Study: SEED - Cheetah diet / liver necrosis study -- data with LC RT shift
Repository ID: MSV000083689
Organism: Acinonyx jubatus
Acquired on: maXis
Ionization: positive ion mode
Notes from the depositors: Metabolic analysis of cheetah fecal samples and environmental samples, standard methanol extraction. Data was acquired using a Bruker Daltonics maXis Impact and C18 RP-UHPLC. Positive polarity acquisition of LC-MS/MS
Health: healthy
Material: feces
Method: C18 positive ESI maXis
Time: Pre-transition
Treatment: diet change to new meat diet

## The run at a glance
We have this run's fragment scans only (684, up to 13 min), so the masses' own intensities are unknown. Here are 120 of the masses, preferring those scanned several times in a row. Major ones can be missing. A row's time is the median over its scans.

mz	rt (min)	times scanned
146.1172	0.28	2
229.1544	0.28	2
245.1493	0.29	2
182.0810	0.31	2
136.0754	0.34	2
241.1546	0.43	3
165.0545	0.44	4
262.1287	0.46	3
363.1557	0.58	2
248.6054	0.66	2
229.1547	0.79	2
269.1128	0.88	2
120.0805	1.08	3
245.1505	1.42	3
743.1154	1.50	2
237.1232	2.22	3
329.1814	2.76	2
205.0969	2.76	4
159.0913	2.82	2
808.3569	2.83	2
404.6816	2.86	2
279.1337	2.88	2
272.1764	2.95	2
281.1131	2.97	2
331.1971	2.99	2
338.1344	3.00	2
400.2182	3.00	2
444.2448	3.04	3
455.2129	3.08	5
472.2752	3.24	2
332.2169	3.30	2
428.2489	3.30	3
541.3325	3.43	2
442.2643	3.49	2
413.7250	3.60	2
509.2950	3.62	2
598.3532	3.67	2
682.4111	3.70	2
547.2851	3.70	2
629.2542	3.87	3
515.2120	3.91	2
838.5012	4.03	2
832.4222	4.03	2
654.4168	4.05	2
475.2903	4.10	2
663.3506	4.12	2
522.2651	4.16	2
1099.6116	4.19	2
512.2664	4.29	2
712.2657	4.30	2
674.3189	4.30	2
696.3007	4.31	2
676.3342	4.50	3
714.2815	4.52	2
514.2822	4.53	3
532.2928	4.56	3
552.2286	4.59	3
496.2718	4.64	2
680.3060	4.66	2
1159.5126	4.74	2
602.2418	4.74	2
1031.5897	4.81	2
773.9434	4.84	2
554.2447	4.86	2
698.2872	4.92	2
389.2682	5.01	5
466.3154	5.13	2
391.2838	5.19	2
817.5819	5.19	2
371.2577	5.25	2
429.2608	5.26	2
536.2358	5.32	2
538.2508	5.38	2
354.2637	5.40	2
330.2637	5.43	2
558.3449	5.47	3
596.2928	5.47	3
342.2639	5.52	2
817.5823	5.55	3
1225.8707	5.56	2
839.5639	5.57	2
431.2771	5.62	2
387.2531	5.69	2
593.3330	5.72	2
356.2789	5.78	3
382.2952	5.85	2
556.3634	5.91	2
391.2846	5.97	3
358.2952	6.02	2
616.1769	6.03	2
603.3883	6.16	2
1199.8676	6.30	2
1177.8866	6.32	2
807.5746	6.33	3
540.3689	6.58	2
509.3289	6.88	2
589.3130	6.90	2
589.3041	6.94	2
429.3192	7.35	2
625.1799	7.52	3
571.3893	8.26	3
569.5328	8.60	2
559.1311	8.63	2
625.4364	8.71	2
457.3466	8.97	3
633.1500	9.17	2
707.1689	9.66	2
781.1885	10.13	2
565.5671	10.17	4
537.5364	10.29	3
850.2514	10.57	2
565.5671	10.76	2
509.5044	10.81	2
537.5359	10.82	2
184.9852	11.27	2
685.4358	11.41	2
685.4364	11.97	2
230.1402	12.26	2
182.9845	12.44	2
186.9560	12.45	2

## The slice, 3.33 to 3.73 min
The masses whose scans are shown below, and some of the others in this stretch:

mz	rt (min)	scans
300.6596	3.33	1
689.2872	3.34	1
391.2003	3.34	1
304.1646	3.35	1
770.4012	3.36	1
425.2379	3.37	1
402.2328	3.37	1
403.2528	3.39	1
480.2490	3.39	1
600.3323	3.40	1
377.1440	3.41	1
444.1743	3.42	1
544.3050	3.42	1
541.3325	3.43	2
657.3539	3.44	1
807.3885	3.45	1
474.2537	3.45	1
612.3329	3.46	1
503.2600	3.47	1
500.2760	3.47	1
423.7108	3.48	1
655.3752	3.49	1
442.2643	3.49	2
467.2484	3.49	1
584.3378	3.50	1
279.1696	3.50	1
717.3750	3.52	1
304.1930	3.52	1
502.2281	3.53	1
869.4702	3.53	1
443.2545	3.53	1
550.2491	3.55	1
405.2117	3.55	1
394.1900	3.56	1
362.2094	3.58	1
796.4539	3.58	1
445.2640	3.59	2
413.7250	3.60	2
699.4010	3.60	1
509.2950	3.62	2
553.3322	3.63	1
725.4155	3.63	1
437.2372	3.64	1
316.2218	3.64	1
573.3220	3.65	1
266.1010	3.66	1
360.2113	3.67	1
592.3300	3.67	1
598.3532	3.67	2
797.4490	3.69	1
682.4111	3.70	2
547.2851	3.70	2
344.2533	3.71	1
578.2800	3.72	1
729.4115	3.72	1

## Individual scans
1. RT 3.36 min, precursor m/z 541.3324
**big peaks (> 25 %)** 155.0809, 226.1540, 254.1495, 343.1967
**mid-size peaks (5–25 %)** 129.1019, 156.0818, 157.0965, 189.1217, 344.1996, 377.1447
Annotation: Ion C25H45N6O7+, likely [M+H]+ of C25H44N6O7; structure open.
Fragment ions:
  129.1019 C6H13N2O+
  155.0809 C7H11N2O2+
  157.0965 C7H13N2O2+
  226.1540 C11H20N3O2+
  254.1495 C12H20N3O3+
  343.1967 C15H27N4O5+ (loss of C10H18N2O2)

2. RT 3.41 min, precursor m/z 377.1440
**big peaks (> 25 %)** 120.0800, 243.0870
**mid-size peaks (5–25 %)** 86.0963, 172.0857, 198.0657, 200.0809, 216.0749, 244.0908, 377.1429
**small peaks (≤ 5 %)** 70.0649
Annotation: Likely Riboflavin, Cc1cc2nc3c(=O)[nH]c(=O)nc-3n(CC(O)C(O)C(O)CO)c2cc1C (C17H20N4O6, [M+H]+). Class: Pteridines and derivatives.
Fragment ions:
  70.0649 C4H8N+
  86.0963 C5H12N+
  120.0800 C8H10N+
  172.0857 C10H10N3+
  198.0657 C11H8N3O+ (loss of C6H13NO5)
  200.0809 C11H10N3O+ (loss of C6H11NO5)
  377.1429 C17H21N4O6+ precursor
Ranked candidates for C17H20N4O6 [M+H]+:
  Riboflavin, Cc1cc2nc3c(=O)[nH]c(=O)nc-3n(CC(O)C(O)C(O)CO)c2cc1C: 0.90
  something else: 0.10

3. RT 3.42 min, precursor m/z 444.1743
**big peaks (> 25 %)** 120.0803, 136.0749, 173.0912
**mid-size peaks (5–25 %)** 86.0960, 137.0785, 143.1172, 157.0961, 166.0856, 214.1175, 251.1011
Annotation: [M+H]+ of C22H25N3O7; a weak lead is Tyr-Asp-Phe, NC(Cc1ccc(O)cc1)C(=O)NC(CC(=O)O)C(=O)NC(Cc1ccccc1)C(=O)O or something close to it.
Fragment ions:
  86.0960 C5H12N+
  120.0803 C8H10N+
  136.0749 C8H10NO+
  143.1172 C7H15N2O+
  157.0961 C7H13N2O2+
  166.0856 C9H12NO2+
  173.0912 C7H13N2O3+
  214.1175 C9H16N3O3+
  251.1011 C12H15N2O4+ (loss of C10H11NO3)

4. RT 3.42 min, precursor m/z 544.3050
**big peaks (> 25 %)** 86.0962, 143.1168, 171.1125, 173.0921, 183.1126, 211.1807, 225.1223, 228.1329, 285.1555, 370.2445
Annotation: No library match. Formula: undetermined. By mass alone: 86.0962 C5H12N+.

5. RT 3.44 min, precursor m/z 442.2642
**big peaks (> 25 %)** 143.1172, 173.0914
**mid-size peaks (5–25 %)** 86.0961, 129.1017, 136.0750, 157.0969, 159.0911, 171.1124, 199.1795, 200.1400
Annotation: Ion C20H36N5O6+, likely [M+H]+ of C20H35N5O6; structure open. Class: Polypeptides.
Fragment ions:
  86.0961 C5H12N+
  129.1017 C6H13N2O+
  136.0750 C8H10NO+
  143.1172 C7H15N2O+
  157.0969 C7H13N2O2+
  159.0911 C10H11N2+
  171.1124 C8H15N2O2+
  173.0914 C7H13N2O3+
  199.1795 C11H23N2O+

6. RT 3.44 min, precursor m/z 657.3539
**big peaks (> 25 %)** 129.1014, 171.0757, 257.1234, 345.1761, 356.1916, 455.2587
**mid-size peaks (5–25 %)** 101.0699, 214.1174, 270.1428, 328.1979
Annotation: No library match. Formula: undetermined. By mass alone: 171.0757 C7H11N2O3+.

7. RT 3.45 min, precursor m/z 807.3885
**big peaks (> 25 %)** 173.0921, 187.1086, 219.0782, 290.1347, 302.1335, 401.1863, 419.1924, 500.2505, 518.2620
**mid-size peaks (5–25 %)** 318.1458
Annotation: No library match. Formula: undetermined.

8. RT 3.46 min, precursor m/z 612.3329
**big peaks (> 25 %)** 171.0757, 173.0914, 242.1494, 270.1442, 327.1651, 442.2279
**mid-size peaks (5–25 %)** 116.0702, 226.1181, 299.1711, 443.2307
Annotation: Tentative composition C27H46N7O9+.
Fragment ions:
  116.0702 C5H10NO2+
  171.0757 C7H11N2O3+
  173.0914 C7H13N2O3+
  226.1181 C10H16N3O3+
  242.1494 C11H20N3O3+
  270.1442 C12H20N3O4+
  442.2279 C19H32N5O7+ (loss of C8H14N2O2)

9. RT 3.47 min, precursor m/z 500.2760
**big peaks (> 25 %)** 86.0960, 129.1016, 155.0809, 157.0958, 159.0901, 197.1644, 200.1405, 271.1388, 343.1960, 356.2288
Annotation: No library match. Formula: undetermined. By mass alone: 86.0960 C5H12N+.

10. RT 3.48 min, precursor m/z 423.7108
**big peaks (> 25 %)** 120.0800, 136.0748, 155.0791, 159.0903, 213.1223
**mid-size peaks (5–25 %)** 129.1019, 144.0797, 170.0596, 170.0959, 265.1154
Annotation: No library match. Formula: undetermined. By mass alone: 170.0959 C12H12N+, 129.1019 C6H13N2O+, 120.0800 C8H10N+.

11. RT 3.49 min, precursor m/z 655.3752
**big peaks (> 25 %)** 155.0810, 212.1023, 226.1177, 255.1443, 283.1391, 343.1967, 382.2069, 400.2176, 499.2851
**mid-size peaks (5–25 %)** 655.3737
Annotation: Tentative composition C29H51N8O9+.
Fragment ions:
  155.0810 C7H11N2O2+
  212.1023 C9H14N3O3+
  226.1177 C10H16N3O3+
  400.2176 C17H30N5O6+
  655.3737 C29H51N8O9+ precursor

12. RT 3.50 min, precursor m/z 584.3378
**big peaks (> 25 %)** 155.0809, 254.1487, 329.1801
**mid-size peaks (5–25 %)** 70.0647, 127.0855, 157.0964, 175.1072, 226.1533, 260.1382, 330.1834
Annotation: Ion C26H46N7O8+, likely [M+H]+ of C26H45N7O8; structure open. Class: Polypeptides.
Fragment ions:
  70.0647 C4H8N+
  127.0855 C6H11N2O+
  155.0809 C7H11N2O2+
  157.0964 C7H13N2O2+
  175.1072 C7H15N2O3+
  226.1533 C9H18N6O+•
  254.1487 C12H20N3O3+
  260.1382 C14H18N3O2+
Ranked candidates for C26H45N7O8 [M+H]+:
  CC(C)C(NC(=O)CNC(=O)C1CCCN1C(=O)C(NC(=O)C(NC(=O)CN)C(C)C)C(C)C)C(=O)NCC(=O)O (in silico): 0.15
  something else: 0.85

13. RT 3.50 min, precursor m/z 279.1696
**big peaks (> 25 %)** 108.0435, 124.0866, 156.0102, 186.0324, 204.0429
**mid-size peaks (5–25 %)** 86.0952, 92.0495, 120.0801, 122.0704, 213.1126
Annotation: Tentative composition C15H23N2O3+. Much of the strong signal is not assigned to this ion.

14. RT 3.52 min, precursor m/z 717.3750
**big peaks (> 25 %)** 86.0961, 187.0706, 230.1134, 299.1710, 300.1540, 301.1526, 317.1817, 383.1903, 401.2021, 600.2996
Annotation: Ion C30H53N8O12+, likely [M+H]+ of C30H52N8O12; structure open.
Fragment ions:
  86.0961 C5H12N+
  187.0706 C7H11N2O4+
  300.1540 C13H22N3O5+

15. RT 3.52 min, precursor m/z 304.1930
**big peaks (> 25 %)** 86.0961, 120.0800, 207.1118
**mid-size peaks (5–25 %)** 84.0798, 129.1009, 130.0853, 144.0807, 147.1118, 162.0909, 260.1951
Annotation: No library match. Formula: undetermined. By mass alone: 147.1118 C6H15N2O2+, 86.0961 C5H12N+.

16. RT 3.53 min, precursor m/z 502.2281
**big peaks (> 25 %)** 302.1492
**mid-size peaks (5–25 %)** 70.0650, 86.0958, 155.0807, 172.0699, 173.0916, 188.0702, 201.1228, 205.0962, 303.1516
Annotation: Ion C24H32N5O7+, likely [M+H]+ of C24H31N5O7; structure open. Class: Polypeptides.
Fragment ions:
  70.0650 C4H8N+
  86.0958 C5H12N+
  155.0807 C7H11N2O2+
  173.0916 C7H13N2O3+
  188.0702 C11H10NO2+
  201.1228 C9H17N2O3+
  205.0962 C11H13N2O2+
  302.1492 C16H20N3O3+
Ranked candidates for C24H31N5O7 [M+H]+:
  CC(NC(=O)C(N)CCC(=O)O)C(=O)N1CCCC1C(=O)NC(Cc1c[nH]c2ccccc12)C(=O)O (in silico): 0.08
  CC(N)C(=O)NC(CCC(=O)O)C(=O)N1CCCC1C(=O)NC(Cc1c[nH]c2ccccc12)C(=O)O (in silico): 0.06
  something else: 0.86

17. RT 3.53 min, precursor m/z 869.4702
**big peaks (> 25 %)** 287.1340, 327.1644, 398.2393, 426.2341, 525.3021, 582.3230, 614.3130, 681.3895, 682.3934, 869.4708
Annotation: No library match. Formula: undetermined.

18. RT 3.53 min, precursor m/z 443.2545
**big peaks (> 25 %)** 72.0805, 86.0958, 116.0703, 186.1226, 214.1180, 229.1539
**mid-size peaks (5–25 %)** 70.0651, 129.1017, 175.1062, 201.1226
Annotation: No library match. Formula: undetermined. By mass alone: 116.0703 C5H10NO2+, 86.0958 C5H12N+, 72.0805 C4H10N+, 70.0651 C4H8N+.

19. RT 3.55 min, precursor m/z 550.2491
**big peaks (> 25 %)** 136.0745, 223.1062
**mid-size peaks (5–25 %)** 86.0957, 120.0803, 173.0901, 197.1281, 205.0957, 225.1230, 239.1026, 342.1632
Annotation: Tentative composition C25H36N5O9+.
Fragment ions:
  86.0957 C5H12N+
  120.0803 C8H10N+
  197.1281 C10H17N2O2+
  223.1062 C9H13N5O2+•
  225.1230 C11H17N2O3+
  239.1026 C11H15N2O4+

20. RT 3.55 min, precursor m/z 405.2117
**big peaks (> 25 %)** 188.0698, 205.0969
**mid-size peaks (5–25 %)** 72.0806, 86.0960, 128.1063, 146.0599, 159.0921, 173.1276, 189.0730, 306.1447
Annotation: [M+H]+ of C20H28N4O5; probably CC(C)C(N)C(=O)NC(C(=O)NC(Cc1c[nH]c2ccccc12)C(=O)O)C(C)O or a near isomer.
Fragment ions:
  72.0806 C4H10N+
  86.0960 C5H12N+
  128.1063 C7H14NO+
  146.0599 C9H8NO+
  159.0921 C10H11N2+
  173.1276 C8H17N2O2+
  188.0698 C11H10NO2+
  205.0969 C11H13N2O2+
  306.1447 C15H20N3O4+ (loss of C5H9NO)

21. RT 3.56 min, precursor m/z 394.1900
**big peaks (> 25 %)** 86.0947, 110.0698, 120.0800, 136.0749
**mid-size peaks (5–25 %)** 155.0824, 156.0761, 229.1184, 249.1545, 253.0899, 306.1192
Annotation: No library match. Formula: undetermined. By mass alone: 156.0761 C6H10N3O2+, 120.0800 C8H10N+.

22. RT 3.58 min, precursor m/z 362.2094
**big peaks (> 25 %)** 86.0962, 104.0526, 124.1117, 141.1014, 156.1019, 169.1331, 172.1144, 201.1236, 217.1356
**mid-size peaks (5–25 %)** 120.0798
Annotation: Ion C16H32N3O4S+, likely [M+H]+ of C16H31N3O4S; structure open. Class: Carboxylic acids and derivatives.
Fragment ions:
  86.0962 C5H12N+
  104.0526 C4H10NS+
  120.0798 C8H10N+
  124.1117 C8H14N+
  141.1014 C7H13N2O+
  156.1019 C8H14NO2+
  169.1331 C9H17N2O+ (loss of C7H15NO3S)
  172.1144 C9H18NS+ (loss of C7H14N2O4)
  201.1236 C9H17N2O3+ (loss of C7H15NOS)
  217.1356 C10H21N2OS+ (loss of C6H11NO3)
Ranked candidates for C16H31N3O4S [M+H]+:
  Met-Ile-Val, CCC(C)C(NC(=O)C(N)CCSC)C(=O)NC(C(=O)O)C(C)C: 0.04
  Ile-Met-Val, CCC(C)C(N)C(=O)NC(CCSC)C(=O)NC(C(=O)O)C(C)C: 0.03
  Leu-Met-Val, CSCCC(NC(=O)C(N)CC(C)C)C(=O)NC(C(=O)O)C(C)C: 0.03
  something else: 0.90

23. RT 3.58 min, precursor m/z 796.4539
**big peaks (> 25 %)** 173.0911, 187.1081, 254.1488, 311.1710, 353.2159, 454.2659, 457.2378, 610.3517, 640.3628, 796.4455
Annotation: Tentative composition C36H62N9O11+.
Fragment ions:
  173.0911 C7H13N2O3+
  187.1081 C8H15N2O3+
  254.1488 C12H20N3O3+
  353.2159 C16H33O8+
  610.3517 C23H48N9O10+ (loss of C13H14O)

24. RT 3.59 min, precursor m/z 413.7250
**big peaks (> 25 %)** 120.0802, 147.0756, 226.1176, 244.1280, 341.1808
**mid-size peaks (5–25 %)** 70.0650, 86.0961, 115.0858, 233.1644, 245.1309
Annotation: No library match. Formula: undetermined. By mass alone: 147.0756 C5H11N2O3+, 120.0802 C8H10N+, 115.0858 C5H11N2O+, 86.0961 C5H12N+, 70.0650 C4H8N+.

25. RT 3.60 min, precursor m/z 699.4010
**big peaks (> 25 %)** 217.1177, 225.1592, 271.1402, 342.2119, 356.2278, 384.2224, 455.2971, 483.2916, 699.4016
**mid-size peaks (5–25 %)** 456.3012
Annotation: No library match. Formula: undetermined.

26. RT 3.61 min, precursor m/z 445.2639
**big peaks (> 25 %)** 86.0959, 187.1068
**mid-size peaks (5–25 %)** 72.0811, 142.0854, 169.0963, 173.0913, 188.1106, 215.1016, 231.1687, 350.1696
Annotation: Ion C20H37N4O7+, likely [M+H]+ of C20H36N4O7; structure open. Class: Polypeptides. A better scan would help confirm this.
Fragment ions:
  72.0811 C4H10N+
  86.0959 C5H12N+
  142.0854 C7H12NO2+
  169.0963 C8H13N2O2+
  173.0913 C7H13N2O3+
  187.1068 C8H15N2O3+
  215.1016 C9H15N2O4+
  350.1696 C17H24N3O5+
Ranked candidates for C20H36N4O7 [M+H]+:
  CC(C)CC(NC(=O)C(NC(=O)C(N)CC(=O)O)C(C)C)C(=O)NC(C(=O)O)C(C)C (in silico): 0.15
  CCC(C)C(NC(=O)C(NC(=O)C(N)CC(=O)O)C(C)C)C(=O)NC(C(=O)O)C(C)C (in silico): 0.04
  something else: 0.81

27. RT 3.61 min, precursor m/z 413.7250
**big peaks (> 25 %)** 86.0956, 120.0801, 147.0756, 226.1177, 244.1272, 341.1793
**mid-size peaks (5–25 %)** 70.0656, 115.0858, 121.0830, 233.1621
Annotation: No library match. Formula: undetermined. By mass alone: 147.0756 C5H11N2O3+, 120.0801 C8H10N+, 115.0858 C5H11N2O+, 86.0956 C5H12N+, 70.0656 C4H8N+.

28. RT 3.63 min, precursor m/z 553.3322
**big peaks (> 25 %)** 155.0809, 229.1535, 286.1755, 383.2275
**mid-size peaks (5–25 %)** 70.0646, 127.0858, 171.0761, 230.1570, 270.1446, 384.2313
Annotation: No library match. Formula: undetermined. By mass alone: 171.0761 C7H11N2O3+, 70.0646 C4H8N+.

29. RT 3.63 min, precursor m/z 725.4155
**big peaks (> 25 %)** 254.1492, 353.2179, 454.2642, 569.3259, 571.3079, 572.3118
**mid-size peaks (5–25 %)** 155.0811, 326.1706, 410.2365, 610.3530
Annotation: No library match. Formula: undetermined.

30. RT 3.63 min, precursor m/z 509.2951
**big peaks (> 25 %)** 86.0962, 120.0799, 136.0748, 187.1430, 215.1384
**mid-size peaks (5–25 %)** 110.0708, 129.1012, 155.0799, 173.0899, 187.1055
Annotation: Ion C25H41N4O7+, likely [M+H]+ of C25H40N4O7; structure open.
Fragment ions:
  86.0962 C5H12N+
  110.0708 C5H8N3+
  120.0799 C8H10N+
  129.1012 C6H13N2O+
  136.0748 C8H10NO+
  187.1430 C9H19N2O2+
  215.1384 C10H19N2O3+

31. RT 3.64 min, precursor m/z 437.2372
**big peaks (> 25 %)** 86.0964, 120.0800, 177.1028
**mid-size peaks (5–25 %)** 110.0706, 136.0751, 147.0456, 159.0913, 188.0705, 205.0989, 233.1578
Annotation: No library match. Formula: undetermined. By mass alone: 159.0913 C10H11N2+, 120.0800 C8H10N+, 110.0706 C5H8N3+, 86.0964 C5H12N+.

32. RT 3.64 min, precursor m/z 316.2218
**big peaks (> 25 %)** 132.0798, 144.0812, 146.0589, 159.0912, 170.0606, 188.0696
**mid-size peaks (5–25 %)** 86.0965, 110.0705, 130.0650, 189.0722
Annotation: Tentative composition C15H30N3O4+.
Fragment ions:
  86.0965 C5H12N+
  110.0705 C5H8N3+
  130.0650 C9H8N+
  132.0798 C9H10N+
  144.0812 C10H10N+
  146.0589 C9H8NO+
  159.0912 C10H11N2+
  170.0606 C11H8NO+

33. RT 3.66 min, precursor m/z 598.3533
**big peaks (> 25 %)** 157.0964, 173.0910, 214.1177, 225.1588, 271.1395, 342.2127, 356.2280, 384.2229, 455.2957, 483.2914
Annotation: Ion C27H48N7O8+, likely [M+H]+ of C27H47N7O8; structure open.
Fragment ions:
  157.0964 C7H13N2O2+
  173.0910 C7H13N2O3+
  214.1177 C9H16N3O3+
  225.1588 C12H21N2O2+
  384.2229 C17H30N5O5+
  455.2957 C21H39N6O5+ (loss of C6H9NO3)
  483.2914 C22H39N6O6+ (loss of C5H9NO2)

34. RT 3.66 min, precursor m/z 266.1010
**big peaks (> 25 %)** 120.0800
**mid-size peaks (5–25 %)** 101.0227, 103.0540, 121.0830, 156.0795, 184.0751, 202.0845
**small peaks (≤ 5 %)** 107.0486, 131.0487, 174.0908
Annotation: Tentatively N-succinyl-phenylalanine, O=C(O)CCC(=O)NC(Cc1ccccc1)C(=O)O (C13H15NO5, [M+H]+). Class: Carboxylic acids and derivatives.
Fragment ions:
  101.0227 C4H5O3+ (loss of C9H11NO2)
  103.0540 C8H7+ (loss of C5H9NO5)
  107.0486 C7H7O+ (loss of C6H9NO4)
  120.0800 C8H10N+ (loss of C5H6O5)
  131.0487 C9H7O+ (loss of C4H9NO4)
  174.0908 C11H12NO+ (loss of C2H4O4)
  184.0751 C12H10NO+
Ranked candidates for C13H15NO5 [M+H]+:
  N-succinyl-phenylalanine, O=C(O)CCC(=O)NC(Cc1ccccc1)C(=O)O: 0.70
  something else: 0.30

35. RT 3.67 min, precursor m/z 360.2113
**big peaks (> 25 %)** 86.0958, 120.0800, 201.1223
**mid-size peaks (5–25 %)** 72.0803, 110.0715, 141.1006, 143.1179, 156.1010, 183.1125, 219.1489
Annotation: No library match. Formula: undetermined. By mass alone: 143.1179 C7H15N2O+, 120.0800 C8H10N+, 86.0958 C5H12N+, 72.0803 C4H10N+.

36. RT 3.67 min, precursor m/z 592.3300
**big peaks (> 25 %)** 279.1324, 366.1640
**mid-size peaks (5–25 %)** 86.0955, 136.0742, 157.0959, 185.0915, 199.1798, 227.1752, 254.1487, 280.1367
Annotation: Ion C29H46N5O8+, likely [M+H]+ of C29H45N5O8; structure open. Class: Polypeptides.
Fragment ions:
  86.0955 C5H12N+
  136.0742 C6H8N4+•
  185.0915 C8H13N2O3+
  199.1798 C11H23N2O+
  227.1752 C12H23N2O2+
  254.1487 C12H20N3O3+
  366.1640 C17H24N3O6+
Ranked candidates for C29H45N5O8 [M+H]+:
  CCC(C)C(N)C(=O)NC(C(=O)NC(CO)C(=O)N1CCCC1C(=O)NC(Cc1ccc(O)cc1)C(=O)O)C(C)CC (in silico): 0.05
  CC(C)CC(N)C(=O)NC(CC(C)C)C(=O)NC(CO)C(=O)N1CCCC1C(=O)NC(Cc1ccc(O)cc1)C(=O)O (in silico): 0.04
  CCC(C)C(NC(=O)C(N)CC(C)C)C(=O)NC(CO)C(=O)N1CCCC1C(=O)NC(Cc1ccc(O)cc1)C(=O)O (in silico): 0.03
  something else: 0.88

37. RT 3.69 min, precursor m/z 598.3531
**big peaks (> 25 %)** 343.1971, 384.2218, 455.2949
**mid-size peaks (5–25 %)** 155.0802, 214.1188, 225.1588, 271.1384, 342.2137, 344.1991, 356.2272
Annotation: Ion C27H48N7O8+, likely [M+H]+ of C27H47N7O8; structure open. A better scan would help confirm this.
Fragment ions:
  155.0802 C5H9N5O+•
  214.1188 C9H16N3O3+
  225.1588 C12H21N2O2+
  342.2137 C15H28N5O4+
  343.1971 C15H27N4O5+
  384.2218 C17H30N5O5+

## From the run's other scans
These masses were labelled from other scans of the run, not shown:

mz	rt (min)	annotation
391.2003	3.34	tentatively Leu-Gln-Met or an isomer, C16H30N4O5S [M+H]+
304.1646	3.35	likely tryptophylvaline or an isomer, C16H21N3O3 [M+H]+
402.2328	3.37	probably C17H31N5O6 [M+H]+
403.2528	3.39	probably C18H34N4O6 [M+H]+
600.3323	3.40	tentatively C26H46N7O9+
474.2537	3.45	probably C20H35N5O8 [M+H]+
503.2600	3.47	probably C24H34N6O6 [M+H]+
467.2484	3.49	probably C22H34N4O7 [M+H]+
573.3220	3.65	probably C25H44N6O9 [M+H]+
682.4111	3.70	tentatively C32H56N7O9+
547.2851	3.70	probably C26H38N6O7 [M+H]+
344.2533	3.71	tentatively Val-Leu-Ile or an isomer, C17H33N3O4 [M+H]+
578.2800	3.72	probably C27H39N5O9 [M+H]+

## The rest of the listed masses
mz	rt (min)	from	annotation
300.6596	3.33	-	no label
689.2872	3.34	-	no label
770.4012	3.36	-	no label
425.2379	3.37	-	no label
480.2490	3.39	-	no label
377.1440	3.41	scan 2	likely Riboflavin, C17H20N4O6 [M+H]+
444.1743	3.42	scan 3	tentatively Tyr-Asp-Phe or an isomer, C22H25N3O7 [M+H]+
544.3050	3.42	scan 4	no label
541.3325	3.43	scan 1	probably C25H44N6O7 [M+H]+
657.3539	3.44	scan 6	no label
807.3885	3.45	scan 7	no label
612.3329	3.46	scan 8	tentatively C27H46N7O9+
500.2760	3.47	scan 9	no label
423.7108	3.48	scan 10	no label
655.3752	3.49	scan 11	tentatively C29H51N8O9+
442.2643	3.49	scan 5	probably C20H35N5O6 [M+H]+
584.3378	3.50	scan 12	probably C26H45N7O8 [M+H]+
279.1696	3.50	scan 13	tentatively C15H23N2O3+ (the spectrum may be mixed)
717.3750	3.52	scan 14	probably C30H52N8O12 [M+H]+
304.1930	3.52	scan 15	no label
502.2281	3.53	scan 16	probably C24H31N5O7 [M+H]+
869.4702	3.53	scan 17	no label
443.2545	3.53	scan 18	no label
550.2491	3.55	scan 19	tentatively C25H36N5O9+
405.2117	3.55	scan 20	likely CC(C)C(N)C(=O)NC(C(=O)NC(Cc1c[nH]c2ccccc12)C(=O)O)C(C)O or an isomer, C20H28N4O5 [M+H]+
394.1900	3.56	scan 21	no label
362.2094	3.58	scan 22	probably C16H31N3O4S [M+H]+
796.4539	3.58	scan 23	tentatively C36H62N9O11+
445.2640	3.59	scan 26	probably C20H36N4O7 [M+H]+
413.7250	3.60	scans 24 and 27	no label
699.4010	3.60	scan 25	no label
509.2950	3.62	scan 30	probably C25H40N4O7 [M+H]+
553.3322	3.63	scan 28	no label
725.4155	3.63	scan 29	no label
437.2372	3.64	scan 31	no label
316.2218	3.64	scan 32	tentatively C15H30N3O4+
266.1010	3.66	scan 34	tentatively N-succinyl-phenylalanine, C13H15NO5 [M+H]+
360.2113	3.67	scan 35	no label
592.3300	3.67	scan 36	probably C29H45N5O8 [M+H]+
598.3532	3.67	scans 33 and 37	probably C27H47N7O8 [M+H]+
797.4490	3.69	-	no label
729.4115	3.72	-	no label